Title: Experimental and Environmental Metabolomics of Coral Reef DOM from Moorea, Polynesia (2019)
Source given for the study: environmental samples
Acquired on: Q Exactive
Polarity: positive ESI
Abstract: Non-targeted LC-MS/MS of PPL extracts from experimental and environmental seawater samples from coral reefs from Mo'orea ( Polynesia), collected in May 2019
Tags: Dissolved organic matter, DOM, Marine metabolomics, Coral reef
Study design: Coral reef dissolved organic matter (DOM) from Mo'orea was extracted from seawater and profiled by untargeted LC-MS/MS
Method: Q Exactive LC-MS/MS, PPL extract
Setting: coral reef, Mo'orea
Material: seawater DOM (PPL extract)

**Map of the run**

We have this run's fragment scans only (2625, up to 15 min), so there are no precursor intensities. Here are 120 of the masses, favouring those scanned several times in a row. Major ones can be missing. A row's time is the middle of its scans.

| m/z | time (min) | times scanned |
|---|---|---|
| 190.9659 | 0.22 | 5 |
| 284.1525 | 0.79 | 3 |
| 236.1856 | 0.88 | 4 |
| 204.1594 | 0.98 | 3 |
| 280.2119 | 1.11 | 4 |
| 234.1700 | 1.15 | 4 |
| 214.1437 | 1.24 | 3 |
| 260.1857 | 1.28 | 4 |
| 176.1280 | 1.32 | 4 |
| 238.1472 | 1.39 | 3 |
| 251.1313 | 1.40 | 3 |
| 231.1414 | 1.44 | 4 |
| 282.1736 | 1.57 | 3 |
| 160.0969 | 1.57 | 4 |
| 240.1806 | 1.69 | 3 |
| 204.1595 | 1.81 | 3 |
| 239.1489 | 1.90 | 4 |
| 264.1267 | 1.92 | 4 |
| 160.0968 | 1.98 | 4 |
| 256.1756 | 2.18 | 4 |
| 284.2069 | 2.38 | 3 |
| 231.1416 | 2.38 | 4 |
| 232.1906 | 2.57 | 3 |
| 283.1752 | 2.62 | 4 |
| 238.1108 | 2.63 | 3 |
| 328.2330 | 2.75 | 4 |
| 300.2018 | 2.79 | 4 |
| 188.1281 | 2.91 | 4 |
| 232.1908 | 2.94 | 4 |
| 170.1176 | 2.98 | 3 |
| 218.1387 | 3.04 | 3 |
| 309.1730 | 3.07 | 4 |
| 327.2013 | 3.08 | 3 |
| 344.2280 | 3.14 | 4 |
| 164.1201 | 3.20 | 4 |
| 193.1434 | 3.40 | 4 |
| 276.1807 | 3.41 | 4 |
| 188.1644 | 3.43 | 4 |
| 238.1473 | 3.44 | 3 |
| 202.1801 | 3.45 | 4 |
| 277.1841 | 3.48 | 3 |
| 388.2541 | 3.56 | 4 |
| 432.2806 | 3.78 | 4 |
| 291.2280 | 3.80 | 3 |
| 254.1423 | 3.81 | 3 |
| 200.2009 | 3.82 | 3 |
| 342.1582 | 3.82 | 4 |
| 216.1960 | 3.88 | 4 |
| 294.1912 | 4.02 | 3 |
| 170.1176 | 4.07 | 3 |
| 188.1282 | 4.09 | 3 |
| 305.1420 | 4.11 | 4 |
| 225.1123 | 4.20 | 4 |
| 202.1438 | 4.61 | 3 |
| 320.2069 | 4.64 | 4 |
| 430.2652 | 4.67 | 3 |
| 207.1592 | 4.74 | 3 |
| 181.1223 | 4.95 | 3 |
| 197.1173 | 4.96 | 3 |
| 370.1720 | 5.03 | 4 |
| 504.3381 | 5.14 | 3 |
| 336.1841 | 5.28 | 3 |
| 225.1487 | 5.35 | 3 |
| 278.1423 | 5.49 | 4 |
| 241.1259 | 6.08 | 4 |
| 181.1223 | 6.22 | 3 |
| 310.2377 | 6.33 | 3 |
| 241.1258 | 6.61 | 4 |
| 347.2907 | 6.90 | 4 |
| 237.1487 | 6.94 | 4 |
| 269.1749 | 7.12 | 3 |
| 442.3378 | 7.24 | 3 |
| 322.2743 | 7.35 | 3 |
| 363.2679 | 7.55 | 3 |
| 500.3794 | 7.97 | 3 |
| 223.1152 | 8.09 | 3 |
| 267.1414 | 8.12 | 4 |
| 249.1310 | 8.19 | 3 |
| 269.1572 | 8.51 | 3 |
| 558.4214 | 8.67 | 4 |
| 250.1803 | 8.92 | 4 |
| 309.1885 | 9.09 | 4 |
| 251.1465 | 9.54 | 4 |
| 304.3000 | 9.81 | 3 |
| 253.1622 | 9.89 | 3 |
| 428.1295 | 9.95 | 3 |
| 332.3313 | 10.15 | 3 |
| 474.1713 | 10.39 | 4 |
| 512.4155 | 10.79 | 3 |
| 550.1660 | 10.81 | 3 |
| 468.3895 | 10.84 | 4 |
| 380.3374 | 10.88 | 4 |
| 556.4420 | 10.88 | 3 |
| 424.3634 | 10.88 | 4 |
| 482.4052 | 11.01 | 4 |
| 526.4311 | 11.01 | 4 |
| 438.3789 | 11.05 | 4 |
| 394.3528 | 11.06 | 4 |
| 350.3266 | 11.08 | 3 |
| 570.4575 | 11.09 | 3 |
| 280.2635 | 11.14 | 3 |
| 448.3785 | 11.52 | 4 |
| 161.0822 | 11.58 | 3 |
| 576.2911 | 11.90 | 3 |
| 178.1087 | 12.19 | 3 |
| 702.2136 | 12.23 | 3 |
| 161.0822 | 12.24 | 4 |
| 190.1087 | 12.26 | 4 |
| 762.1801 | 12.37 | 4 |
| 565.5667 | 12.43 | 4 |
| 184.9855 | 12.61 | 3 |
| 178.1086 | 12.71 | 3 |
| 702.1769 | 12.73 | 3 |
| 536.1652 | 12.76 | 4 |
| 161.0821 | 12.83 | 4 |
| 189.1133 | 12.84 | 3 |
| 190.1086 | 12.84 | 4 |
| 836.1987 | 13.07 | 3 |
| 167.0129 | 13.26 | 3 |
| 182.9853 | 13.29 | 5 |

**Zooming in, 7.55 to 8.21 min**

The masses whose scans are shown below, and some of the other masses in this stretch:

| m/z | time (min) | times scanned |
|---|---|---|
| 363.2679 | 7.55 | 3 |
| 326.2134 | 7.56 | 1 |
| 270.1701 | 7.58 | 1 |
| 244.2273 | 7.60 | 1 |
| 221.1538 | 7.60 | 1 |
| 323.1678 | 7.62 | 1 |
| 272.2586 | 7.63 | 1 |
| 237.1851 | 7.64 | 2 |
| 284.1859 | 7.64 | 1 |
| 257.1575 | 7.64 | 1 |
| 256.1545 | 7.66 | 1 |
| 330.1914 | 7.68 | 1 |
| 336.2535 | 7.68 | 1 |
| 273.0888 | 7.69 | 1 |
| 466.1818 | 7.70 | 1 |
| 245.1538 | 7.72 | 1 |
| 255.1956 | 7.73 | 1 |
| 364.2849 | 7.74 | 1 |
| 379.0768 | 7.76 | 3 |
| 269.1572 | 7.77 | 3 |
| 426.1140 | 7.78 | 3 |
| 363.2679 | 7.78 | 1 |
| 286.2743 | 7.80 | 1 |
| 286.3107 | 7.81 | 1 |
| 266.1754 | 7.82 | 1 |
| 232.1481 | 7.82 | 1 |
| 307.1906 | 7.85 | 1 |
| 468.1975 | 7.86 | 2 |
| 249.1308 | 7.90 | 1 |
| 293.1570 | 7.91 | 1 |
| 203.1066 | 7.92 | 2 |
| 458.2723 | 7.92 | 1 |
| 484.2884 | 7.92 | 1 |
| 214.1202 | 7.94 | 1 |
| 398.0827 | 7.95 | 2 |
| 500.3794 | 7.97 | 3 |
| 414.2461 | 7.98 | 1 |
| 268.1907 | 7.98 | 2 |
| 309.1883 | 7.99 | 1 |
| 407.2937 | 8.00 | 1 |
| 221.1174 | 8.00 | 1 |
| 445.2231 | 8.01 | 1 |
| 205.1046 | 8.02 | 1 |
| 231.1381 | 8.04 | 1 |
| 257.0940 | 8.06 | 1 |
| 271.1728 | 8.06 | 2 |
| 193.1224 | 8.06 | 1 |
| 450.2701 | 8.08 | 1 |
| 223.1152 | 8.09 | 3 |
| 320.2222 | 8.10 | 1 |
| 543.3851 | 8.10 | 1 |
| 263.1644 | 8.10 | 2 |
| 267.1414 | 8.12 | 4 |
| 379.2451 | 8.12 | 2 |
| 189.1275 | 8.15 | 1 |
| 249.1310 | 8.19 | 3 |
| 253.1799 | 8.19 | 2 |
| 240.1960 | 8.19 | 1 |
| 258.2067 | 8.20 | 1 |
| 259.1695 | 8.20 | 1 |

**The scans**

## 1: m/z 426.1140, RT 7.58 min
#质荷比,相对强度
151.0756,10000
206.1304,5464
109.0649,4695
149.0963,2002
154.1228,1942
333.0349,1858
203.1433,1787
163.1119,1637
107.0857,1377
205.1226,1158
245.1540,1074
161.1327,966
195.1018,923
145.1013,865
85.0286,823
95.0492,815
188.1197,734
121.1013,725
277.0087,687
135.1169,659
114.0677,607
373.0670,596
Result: Fragments with one fitting formula: 163.1119 C11H15O+, 161.1327 C12H17+, 154.1228 C9H16NO+, 151.0756 C9H11O2+, 149.0963 C10H13O+, 145.1013 C11H13+, 135.1169 C10H15+, 121.1013 C9H13+, 109.0649 C7H9O+, 107.0857 C8H11+, 95.0492 C6H7O+, 85.0286 C4H5O2+. Tentative formulas, best first: C17H20N3O10+ 0.41; C13H26NNaO11P+ 0.16.

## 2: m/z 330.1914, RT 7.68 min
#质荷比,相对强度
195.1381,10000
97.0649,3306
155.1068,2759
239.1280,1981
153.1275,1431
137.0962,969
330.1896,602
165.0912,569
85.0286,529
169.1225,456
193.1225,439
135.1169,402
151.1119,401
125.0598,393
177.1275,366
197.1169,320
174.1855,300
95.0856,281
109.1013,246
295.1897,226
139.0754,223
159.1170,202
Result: Composition C16H28NO6+; not identified further.
Fragment ions:
- m/z 330.1896 C16H28NO6+ precursor
- m/z 239.1280 C13H19O4+ loss of C3H9NO2
- m/z 195.1381 C12H19O2+
- m/z 193.1225 C12H17O2+
- m/z 169.1225 C10H17O2+
- m/z 165.0912 C10H13O2+
- m/z 155.1068 C9H15O2+
- m/z 153.1275 C10H17O+
- m/z 151.1119 C10H15O+
- m/z 137.0962 C9H13O+
- m/z 135.1169 C10H15+
- m/z 97.0649 C6H9O+
- m/z 85.0286 C4H5O2+

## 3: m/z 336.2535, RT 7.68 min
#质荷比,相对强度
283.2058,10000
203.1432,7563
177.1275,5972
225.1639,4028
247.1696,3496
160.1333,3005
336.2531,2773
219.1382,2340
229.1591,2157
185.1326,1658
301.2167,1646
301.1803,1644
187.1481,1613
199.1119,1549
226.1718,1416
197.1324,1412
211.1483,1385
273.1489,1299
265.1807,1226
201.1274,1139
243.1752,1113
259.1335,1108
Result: Composition C20H34NO3+; not identified further.
Fragment ions:
- m/z 336.2531 C20H34NO3+ precursor
- m/z 301.2167 C20H29O2+ loss of H2O + NH3
- m/z 283.2058 C20H27O+ loss of 2 H2O + NH3
- m/z 265.1807 C16H25O3+ loss of C4H9N
- m/z 247.1696 C16H23O2+ loss of C4H11NO
- m/z 243.1752 C17H23O+
- m/z 226.1718 C17H22+•
- m/z 225.1639 C17H21+
- m/z 219.1382 C14H19O2+
- m/z 203.1432 C14H19O+
- m/z 187.1481 C14H19+
- m/z 177.1275 C12H17O+
- m/z 160.1333 C8H18NO2+

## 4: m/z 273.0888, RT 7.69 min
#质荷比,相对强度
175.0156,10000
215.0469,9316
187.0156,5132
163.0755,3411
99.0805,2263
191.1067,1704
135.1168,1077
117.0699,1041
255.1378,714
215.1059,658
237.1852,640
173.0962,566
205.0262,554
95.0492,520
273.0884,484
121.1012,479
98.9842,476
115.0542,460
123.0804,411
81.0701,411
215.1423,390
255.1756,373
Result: Ion formula probably C12H18O5P+. A better scan would help confirm this.
Fragment ions:
- m/z 273.0884 C12H18O5P+ precursor
- m/z 215.0469 C9H12O4P+ loss of C3H6O
- m/z 205.0262 C7H10O5P+ loss of C5H8
- m/z 191.1067 C12H15O2+ loss of H3O3P
- m/z 187.0156 C7H8O4P+ loss of C5H10O
- m/z 175.0156 C6H8O4P+ loss of C6H10O
- m/z 173.0962 C12H13O+
- m/z 163.0755 C10H11O2+
- m/z 135.1168 C10H15+
- m/z 123.0804 C8H11O+
- m/z 121.1012 C9H13+
- m/z 117.0699 C9H9+
- m/z 115.0542 C9H7+
- m/z 99.0805 C6H11O+
- m/z 98.9842 H4O4P+
- m/z 95.0492 C6H7O+
- m/z 81.0701 C6H9+

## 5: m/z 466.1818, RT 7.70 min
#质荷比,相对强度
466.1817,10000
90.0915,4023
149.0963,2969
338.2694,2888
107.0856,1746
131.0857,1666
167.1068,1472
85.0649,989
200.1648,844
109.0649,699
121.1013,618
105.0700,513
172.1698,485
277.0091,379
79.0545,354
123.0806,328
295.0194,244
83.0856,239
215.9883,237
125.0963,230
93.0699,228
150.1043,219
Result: Fragments with one fitting formula: 172.1698 C10H22NO+, 167.1068 C10H15O2+, 149.0963 C10H13O+, 131.0857 C10H11+, 125.0963 C8H13O+, 123.0806 C8H11O+, 121.1013 C9H13+, 109.0649 C7H9O+, 107.0856 C8H11+, 105.0700 C8H9+, 93.0699 C7H9+, 90.0915 C4H12NO+, 85.0649 C5H9O+, 83.0856 C6H11+, 79.0545 C6H7+.

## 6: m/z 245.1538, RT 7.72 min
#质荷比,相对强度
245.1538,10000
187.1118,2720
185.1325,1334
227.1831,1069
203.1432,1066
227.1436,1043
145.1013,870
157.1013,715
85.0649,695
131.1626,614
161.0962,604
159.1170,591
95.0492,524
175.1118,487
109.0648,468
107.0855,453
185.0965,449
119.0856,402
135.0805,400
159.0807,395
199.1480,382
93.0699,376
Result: Composition C16H21O2+; not identified further.
Fragment ions:
- m/z 245.1538 C16H21O2+ precursor
- m/z 227.1436 C16H19O+ loss of H2O
- m/z 203.1432 C14H19O+ loss of C2H2O
- m/z 199.1480 C15H19+ loss of CH2O2
- m/z 187.1118 C13H15O+ loss of C3H6O
- m/z 185.1325 C14H17+ loss of C2H4O2
- m/z 185.0965 C13H13O+ loss of C3H8O
- m/z 175.1118 C12H15O+ loss of C4H6O
- m/z 161.0962 C11H13O+ loss of C5H8O
- m/z 159.1170 C12H15+ loss of C4H6O2
- m/z 159.0807 C11H11O+ loss of C5H10O
- m/z 157.1013 C12H13+ loss of C4H8O2
- m/z 145.1013 C11H13+
- m/z 135.0805 C9H11O+
- m/z 119.0856 C9H11+
- m/z 109.0648 C7H9O+
- m/z 107.0855 C8H11+
- m/z 95.0492 C6H7O+
- m/z 93.0699 C7H9+
- m/z 85.0649 C5H9O+

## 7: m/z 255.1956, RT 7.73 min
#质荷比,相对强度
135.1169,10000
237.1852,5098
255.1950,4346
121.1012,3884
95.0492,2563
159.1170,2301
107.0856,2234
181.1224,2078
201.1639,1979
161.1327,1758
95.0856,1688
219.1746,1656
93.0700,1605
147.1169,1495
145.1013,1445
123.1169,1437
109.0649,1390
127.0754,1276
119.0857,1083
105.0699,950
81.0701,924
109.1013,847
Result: C15H27O3+; most likely C15H26O3 as [M+H]+. No structure assigned.
Fragment ions:
- m/z 255.1950 C15H27O3+ precursor
- m/z 237.1852 C15H25O2+ loss of H2O
- m/z 219.1746 C15H23O+ loss of 2 H2O
- m/z 201.1639 C15H21+ loss of 3 H2O
- m/z 181.1224 C11H17O2+ loss of C4H10O
- m/z 161.1327 C12H17+
- m/z 159.1170 C12H15+
- m/z 135.1169 C10H15+
- m/z 127.0754 C7H11O2+
- m/z 123.1169 C9H15+
- m/z 121.1012 C9H13+
- m/z 119.0857 C9H11+
- m/z 109.1013 C8H13+
- m/z 109.0649 C7H9O+
- m/z 107.0856 C8H11+
- m/z 105.0699 C8H9+
- m/z 95.0856 C7H11+
- m/z 95.0492 C6H7O+
- m/z 93.0700 C7H9+
- m/z 81.0701 C6H9+

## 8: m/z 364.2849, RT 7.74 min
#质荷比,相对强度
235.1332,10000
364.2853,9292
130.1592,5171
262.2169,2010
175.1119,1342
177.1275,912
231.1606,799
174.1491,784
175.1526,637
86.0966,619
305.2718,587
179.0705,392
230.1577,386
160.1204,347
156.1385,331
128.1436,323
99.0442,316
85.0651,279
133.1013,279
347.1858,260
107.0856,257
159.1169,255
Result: Ion formula probably C22H38NO3+.
Fragment ions:
- m/z 364.2853 C22H38NO3+ precursor
- m/z 262.2169 C17H28NO+
- m/z 235.1332 C14H19O3+
- m/z 177.1275 C12H17O+
- m/z 175.1119 C12H15O+
- m/z 174.1491 C9H20NO2+
- m/z 130.1592 C8H20N+
- m/z 86.0966 C5H12N+

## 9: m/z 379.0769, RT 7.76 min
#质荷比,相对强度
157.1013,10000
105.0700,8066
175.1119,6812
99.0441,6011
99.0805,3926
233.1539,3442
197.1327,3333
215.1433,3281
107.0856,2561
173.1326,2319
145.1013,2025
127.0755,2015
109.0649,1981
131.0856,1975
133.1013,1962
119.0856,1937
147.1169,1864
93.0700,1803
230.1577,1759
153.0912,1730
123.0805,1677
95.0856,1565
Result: Fragments with one fitting formula: 173.1326 C13H17+, 157.1013 C12H13+, 153.0912 C9H13O2+, 147.1169 C11H15+, 145.1013 C11H13+, 133.1013 C10H13+, 131.0856 C10H11+, 127.0755 C7H11O2+, 123.0805 C8H11O+, 119.0856 C9H11+, 109.0649 C7H9O+, 107.0856 C8H11+, 105.0700 C8H9+, 99.0805 C6H11O+, 99.0441 C5H7O2+, 95.0856 C7H11+, 93.0700 C7H9+. Tentative formulas, best first: C16H20BrN4O2+ 0.45.

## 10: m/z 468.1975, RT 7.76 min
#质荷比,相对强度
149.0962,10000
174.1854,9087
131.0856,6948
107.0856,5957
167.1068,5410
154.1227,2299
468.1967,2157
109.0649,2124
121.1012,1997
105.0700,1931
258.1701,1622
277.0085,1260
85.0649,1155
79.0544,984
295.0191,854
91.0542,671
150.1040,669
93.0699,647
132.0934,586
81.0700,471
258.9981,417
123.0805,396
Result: Tentative formulas, best first: C21H30N3O9+ 0.56. Top candidate: [M+H]+ of C21H29N3O9. If C21H30N3O9+: peaks explained: 295.0191 C11H7N2O8+, 258.1701 C13H24NO4+, 174.1854 C10H24NO+, 167.1068 C10H15O2+, 154.1227 C9H16NO+, 149.0962 C10H13O+, 131.0856 C10H11+, 121.1012 C9H13+, 109.0649 C7H9O+, 107.0856 C8H11+, 105.0700 C8H9+, 93.0699 C7H9+, 91.0542 C7H7+, 85.0649 C5H9O+, 81.0700 C6H9+, 79.0544 C6H7+.

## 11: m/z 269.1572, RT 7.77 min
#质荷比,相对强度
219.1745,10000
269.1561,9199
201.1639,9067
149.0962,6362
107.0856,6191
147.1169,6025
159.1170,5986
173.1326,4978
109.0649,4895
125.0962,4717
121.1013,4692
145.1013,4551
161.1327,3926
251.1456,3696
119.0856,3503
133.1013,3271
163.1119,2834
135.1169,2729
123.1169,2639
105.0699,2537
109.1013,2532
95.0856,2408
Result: C15H25O2S+; most likely C15H24O2S as [M+H]+. No structure assigned.
Fragment ions:
- m/z 269.1561 C15H25O2S+ precursor
- m/z 251.1456 C15H23OS+ loss of H2O
- m/z 219.1745 C15H23O+ loss of H2OS
- m/z 201.1639 C15H21+
- m/z 173.1326 C13H17+
- m/z 163.1119 C11H15O+
- m/z 161.1327 C12H17+
- m/z 159.1170 C12H15+
- m/z 149.0962 C10H13O+
- m/z 147.1169 C11H15+
- m/z 145.1013 C11H13+
- m/z 135.1169 C10H15+
- m/z 133.1013 C10H13+
- m/z 125.0962 C8H13O+
- m/z 123.1169 C9H15+
- m/z 121.1013 C9H13+
- m/z 119.0856 C9H11+
- m/z 109.1013 C8H13+
- m/z 109.0649 C7H9O+
- m/z 107.0856 C8H11+
- m/z 105.0699 C8H9+
- m/z 95.0856 C7H11+

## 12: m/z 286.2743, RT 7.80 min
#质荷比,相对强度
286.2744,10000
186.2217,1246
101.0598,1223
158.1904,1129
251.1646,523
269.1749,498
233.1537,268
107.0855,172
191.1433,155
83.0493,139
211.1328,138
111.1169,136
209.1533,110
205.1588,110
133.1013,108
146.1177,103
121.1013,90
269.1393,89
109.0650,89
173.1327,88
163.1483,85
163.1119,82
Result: Composition C17H36NO2+; not identified further.
Fragment ions:
- m/z 286.2744 C17H36NO2+ precursor
- m/z 186.2217 C12H28N+
- m/z 158.1904 C10H24N+
- m/z 146.1177 C7H16NO2+
- m/z 133.1013 C10H13+
- m/z 121.1013 C9H13+
- m/z 111.1169 C8H15+
- m/z 109.0650 C7H9O+
- m/z 107.0855 C8H11+
- m/z 101.0598 C5H9O2+
- m/z 83.0493 C5H7O+
Ranked candidates for C17H36NO2 [M]+:
- CCCCCCCCCC[N+](C)(C)CCCCC(=O)O (in silico) 0.14
- not listed 0.86

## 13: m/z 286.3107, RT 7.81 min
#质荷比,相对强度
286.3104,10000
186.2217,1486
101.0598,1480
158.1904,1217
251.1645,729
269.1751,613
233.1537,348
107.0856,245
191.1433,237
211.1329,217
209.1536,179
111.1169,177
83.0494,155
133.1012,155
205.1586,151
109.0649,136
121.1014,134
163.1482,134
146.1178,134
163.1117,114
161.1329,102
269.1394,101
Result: Ion formula probably C18H40NO+.

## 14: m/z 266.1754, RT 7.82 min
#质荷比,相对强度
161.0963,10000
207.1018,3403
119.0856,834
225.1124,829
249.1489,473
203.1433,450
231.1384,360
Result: Composition C15H24NO3+; not identified further.
Fragment ions:
- m/z 249.1489 C15H21O3+ loss of NH3
- m/z 207.1018 C12H15O3+ loss of C3H9N
- m/z 203.1433 C14H19O+ loss of CH5NO2
- m/z 161.0963 C11H13O+
- m/z 119.0856 C9H11+

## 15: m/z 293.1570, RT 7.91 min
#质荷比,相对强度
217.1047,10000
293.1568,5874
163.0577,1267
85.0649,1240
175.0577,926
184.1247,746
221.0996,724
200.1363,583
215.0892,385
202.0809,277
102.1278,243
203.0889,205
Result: Tentative formulas, best first: C17H25O2S+ 0.83. If C17H25O2S+: fragments: 221.0996 C13H17OS+, 217.1047 C14H17S+, 175.0577 C11H11S+, 163.0577 C10H11S+, 85.0649 C5H9O+.

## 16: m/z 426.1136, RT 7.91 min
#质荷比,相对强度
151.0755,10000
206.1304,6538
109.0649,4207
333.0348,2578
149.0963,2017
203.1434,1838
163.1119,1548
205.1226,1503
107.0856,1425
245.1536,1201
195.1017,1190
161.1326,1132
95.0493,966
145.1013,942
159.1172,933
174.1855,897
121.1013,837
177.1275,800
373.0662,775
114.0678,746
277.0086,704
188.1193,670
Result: Fragments with one fitting formula: 174.1855 C10H24NO+, 163.1119 C11H15O+, 161.1326 C12H17+, 159.1172 C12H15+, 151.0755 C9H11O2+, 149.0963 C10H13O+, 145.1013 C11H13+, 121.1013 C9H13+, 109.0649 C7H9O+, 107.0856 C8H11+, 95.0493 C6H7O+. Tentative formulas, best first: C13H26NNaO11P+ 0.15.

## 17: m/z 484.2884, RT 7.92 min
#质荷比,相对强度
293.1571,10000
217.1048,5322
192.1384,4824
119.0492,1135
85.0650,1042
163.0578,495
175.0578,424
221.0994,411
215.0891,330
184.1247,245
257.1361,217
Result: Fragments with one fitting formula: 85.0650 C5H9O+. Tentative formulas, best first: C29H42NO3S+ 0.44.

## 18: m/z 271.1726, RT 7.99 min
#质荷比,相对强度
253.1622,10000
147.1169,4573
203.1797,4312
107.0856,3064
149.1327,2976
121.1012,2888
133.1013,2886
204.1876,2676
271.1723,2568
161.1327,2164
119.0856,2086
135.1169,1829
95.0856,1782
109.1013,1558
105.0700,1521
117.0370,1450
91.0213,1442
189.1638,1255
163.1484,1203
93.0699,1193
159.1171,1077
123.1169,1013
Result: Composition C15H27O2S+; not identified further.
Fragment ions:
- m/z 271.1723 C15H27O2S+ precursor
- m/z 253.1622 C15H25OS+ loss of H2O
- m/z 204.1876 C15H24+•
- m/z 203.1797 C15H23+
- m/z 189.1638 C14H21+
- m/z 163.1484 C12H19+
- m/z 161.1327 C12H17+
- m/z 159.1171 C12H15+
- m/z 149.1327 C11H17+
- m/z 147.1169 C11H15+
- m/z 135.1169 C10H15+
- m/z 133.1013 C10H13+
- m/z 123.1169 C9H15+
- m/z 121.1012 C9H13+
- m/z 119.0856 C9H11+
- m/z 117.0370 C5H9OS+
- m/z 109.1013 C8H13+
- m/z 107.0856 C8H11+
- m/z 105.0700 C8H9+
- m/z 95.0856 C7H11+
- m/z 93.0699 C7H9+
- m/z 91.0213 C3H7OS+

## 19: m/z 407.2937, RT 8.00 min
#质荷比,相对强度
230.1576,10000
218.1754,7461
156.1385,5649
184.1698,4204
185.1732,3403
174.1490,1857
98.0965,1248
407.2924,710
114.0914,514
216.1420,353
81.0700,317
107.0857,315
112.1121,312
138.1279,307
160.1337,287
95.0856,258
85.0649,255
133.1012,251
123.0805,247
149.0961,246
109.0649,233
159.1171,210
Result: Tentative formulas, best first: C20H43N2O4S+ 0.53. If C20H43N2O4S+: fragments: 230.1576 C12H24NOS+, 218.1754 C11H24NO3+, 184.1698 C11H22NO+, 174.1490 C9H20NO2+, 156.1385 C9H18NO+, 114.0914 C6H12NO+, 98.0965 C6H12N+.

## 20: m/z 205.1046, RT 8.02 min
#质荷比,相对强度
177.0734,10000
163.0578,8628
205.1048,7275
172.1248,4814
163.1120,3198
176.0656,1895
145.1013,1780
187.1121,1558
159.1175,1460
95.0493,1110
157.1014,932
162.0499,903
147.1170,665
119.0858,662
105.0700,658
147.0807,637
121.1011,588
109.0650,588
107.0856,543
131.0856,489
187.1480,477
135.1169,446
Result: Composition C13H17S+; not identified further.
Fragment ions:
- m/z 205.1048 C13H17S+ precursor
- m/z 177.0734 C11H13S+ loss of C2H4
- m/z 176.0656 C11H12S+•
- m/z 172.1248 C13H16+•
- m/z 163.0578 C10H11S+ loss of C3H6
- m/z 159.1175 C12H15+ loss of CH2S
- m/z 157.1014 C12H13+ loss of CH4S
- m/z 147.1170 C11H15+ loss of C2H2S
- m/z 145.1013 C11H13+ loss of C2H4S
- m/z 135.1169 C10H15+ loss of C3H2S
- m/z 131.0856 C10H11+ loss of C3H6S
- m/z 121.1011 C9H13+ loss of C4H4S
- m/z 119.0858 C9H11+ loss of C4H6S
- m/z 107.0856 C8H11+ loss of C5H6S
- m/z 105.0700 C8H9+

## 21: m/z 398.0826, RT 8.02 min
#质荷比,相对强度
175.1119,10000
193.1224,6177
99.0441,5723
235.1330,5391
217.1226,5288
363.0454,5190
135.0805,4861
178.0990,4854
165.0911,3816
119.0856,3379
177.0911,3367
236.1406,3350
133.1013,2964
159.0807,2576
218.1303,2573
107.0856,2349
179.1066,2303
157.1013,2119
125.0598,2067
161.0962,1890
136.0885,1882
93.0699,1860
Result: Mass differences fit H2O + NH3 to 363.0454. Fragments with one fitting formula: 165.0911 C10H13O2+, 157.1013 C12H13+, 135.0805 C9H11O+, 133.1013 C10H13+, 125.0598 C7H9O2+, 119.0856 C9H11+, 107.0856 C8H11+, 99.0441 C5H7O2+, 93.0699 C7H9+. Tentative formulas, best first: C17H21NO6PS+ 0.38.

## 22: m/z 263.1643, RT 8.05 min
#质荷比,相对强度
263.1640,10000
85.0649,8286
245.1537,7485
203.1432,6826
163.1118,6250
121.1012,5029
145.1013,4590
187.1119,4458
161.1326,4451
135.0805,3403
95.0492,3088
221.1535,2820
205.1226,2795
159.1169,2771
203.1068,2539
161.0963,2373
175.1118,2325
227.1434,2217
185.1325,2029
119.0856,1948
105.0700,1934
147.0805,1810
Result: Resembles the [M+H-2H2O]+ spectrum of Dihydroartemisinin (CC1CCC2C(C)C(O)OC3OC4(C)CCC1C32OO4, m/z 249.1485); the precursor differs by +CH2. That gives C16H23O3+. Treat the relationship as a lead only.
Fragment ions:
- m/z 263.1640 C16H23O3+ precursor
- m/z 245.1537 C16H21O2+ loss of H2O
- m/z 227.1434 C16H19O+ loss of 2 H2O
- m/z 221.1535 C14H21O2+ loss of C2H2O
- m/z 205.1226 C13H17O2+ loss of C3H6O
- m/z 203.1432 C14H19O+ loss of C2H4O2
- m/z 187.1119 C13H15O+ loss of C3H8O2
- m/z 185.1325 C14H17+ loss of C2H6O3
- m/z 175.1118 C12H15O+ loss of C4H8O2
- m/z 163.1118 C11H15O+
- m/z 161.1326 C12H17+
- m/z 161.0963 C11H13O+
- m/z 159.1169 C12H15+
- m/z 147.0805 C10H11O+
- m/z 145.1013 C11H13+
- m/z 135.0805 C9H11O+
- m/z 121.1012 C9H13+
- m/z 119.0856 C9H11+
- m/z 105.0700 C8H9+
- m/z 95.0492 C6H7O+
- m/z 85.0649 C5H9O+

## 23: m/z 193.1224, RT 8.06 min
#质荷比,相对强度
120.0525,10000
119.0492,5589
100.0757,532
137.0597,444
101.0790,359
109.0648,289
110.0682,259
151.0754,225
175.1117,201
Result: Composition C12H17O2+; not identified further.

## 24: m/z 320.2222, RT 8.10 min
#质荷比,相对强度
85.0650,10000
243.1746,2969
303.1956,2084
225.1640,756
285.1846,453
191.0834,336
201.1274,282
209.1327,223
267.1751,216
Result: Composition C19H30NO3+; not identified further.
Fragment ions:
- m/z 303.1956 C19H27O3+ loss of NH3
- m/z 285.1846 C19H25O2+ loss of H2O + NH3
- m/z 243.1746 C17H23O+ loss of C2H7NO2
- m/z 225.1640 C17H21+
- m/z 85.0650 C5H9O+

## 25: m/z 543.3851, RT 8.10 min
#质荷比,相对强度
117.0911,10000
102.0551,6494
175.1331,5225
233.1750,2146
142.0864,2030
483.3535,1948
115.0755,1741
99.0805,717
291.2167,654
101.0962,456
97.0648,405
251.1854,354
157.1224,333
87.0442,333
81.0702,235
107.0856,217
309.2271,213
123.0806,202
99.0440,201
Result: Fragments with one fitting formula: 142.0864 C7H12NO2+, 117.0911 C6H13O2+, 115.0755 C6H11O2+, 102.0551 C4H8NO2+, 99.0805 C6H11O+.

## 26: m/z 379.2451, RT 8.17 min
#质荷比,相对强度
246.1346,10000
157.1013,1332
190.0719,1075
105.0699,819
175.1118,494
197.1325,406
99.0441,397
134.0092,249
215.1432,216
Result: Fragments with one fitting formula: 157.1013 C12H13+, 105.0699 C8H9+.

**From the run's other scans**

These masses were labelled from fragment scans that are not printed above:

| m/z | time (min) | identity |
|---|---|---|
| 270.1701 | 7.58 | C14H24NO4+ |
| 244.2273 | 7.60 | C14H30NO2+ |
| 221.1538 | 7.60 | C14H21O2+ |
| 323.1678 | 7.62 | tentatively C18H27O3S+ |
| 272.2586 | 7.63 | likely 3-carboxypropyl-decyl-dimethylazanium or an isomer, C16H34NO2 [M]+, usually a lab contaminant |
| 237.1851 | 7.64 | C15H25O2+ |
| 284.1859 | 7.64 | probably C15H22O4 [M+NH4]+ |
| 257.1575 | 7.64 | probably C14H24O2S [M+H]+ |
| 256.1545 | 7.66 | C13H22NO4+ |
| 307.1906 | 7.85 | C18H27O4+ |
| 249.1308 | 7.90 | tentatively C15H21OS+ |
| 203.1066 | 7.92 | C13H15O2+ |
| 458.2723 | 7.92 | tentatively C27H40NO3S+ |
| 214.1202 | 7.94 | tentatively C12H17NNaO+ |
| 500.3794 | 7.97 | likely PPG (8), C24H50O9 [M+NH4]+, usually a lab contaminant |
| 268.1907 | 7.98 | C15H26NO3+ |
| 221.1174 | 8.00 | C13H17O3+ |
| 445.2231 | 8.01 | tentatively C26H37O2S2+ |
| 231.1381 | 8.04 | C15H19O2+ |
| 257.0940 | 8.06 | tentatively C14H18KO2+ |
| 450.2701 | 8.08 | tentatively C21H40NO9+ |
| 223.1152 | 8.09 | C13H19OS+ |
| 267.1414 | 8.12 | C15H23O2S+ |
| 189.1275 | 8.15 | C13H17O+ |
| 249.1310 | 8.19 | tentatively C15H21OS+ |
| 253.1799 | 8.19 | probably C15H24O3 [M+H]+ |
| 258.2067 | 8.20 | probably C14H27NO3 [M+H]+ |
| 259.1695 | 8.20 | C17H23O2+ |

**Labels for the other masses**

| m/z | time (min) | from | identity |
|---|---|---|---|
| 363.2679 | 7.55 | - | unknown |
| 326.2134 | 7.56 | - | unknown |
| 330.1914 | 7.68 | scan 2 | C16H28NO6+ |
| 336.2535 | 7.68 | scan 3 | C20H34NO3+ |
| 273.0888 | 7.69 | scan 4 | tentatively C12H18O5P+ |
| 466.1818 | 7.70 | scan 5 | unknown |
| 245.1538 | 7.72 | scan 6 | C16H21O2+ |
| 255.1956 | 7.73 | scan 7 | probably C15H26O3 [M+H]+ |
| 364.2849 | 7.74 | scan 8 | tentatively C22H38NO3+ |
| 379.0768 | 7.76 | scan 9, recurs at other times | unknown (perhaps background, or a peak's tail) |
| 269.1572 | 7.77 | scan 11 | probably C15H24O2S [M+H]+ |
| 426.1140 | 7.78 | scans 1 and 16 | unknown |
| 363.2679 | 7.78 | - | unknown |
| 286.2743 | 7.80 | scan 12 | C17H36NO2+ |
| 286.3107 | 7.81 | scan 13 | tentatively C18H40NO+ |
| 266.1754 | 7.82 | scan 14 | C15H24NO3+ |
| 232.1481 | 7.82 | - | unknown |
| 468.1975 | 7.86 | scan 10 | unknown |
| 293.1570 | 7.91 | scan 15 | unknown |
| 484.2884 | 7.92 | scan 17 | unknown |
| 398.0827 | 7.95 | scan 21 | unknown |
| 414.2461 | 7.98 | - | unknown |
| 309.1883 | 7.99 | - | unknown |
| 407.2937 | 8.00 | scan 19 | unknown |
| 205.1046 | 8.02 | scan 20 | C13H17S+ |
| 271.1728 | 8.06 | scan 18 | C15H27O2S+ |
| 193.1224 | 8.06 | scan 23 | probably C12H17O2+ |
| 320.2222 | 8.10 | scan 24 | C19H30NO3+ |
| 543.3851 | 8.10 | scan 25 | unknown |
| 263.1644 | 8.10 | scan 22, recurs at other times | C16H23O3+ (perhaps background, or a peak's tail) |
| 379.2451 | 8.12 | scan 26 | unknown |
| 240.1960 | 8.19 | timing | probably [M+H-H2O]+ of the molecule that gives 258.2067 (C14H27NO3) |

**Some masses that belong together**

- At 8.20 min, 2 masses probably come from one molecule, C14H27NO3: 258.2067 [M+H]+ and 240.1960 [M+H-H2O]+.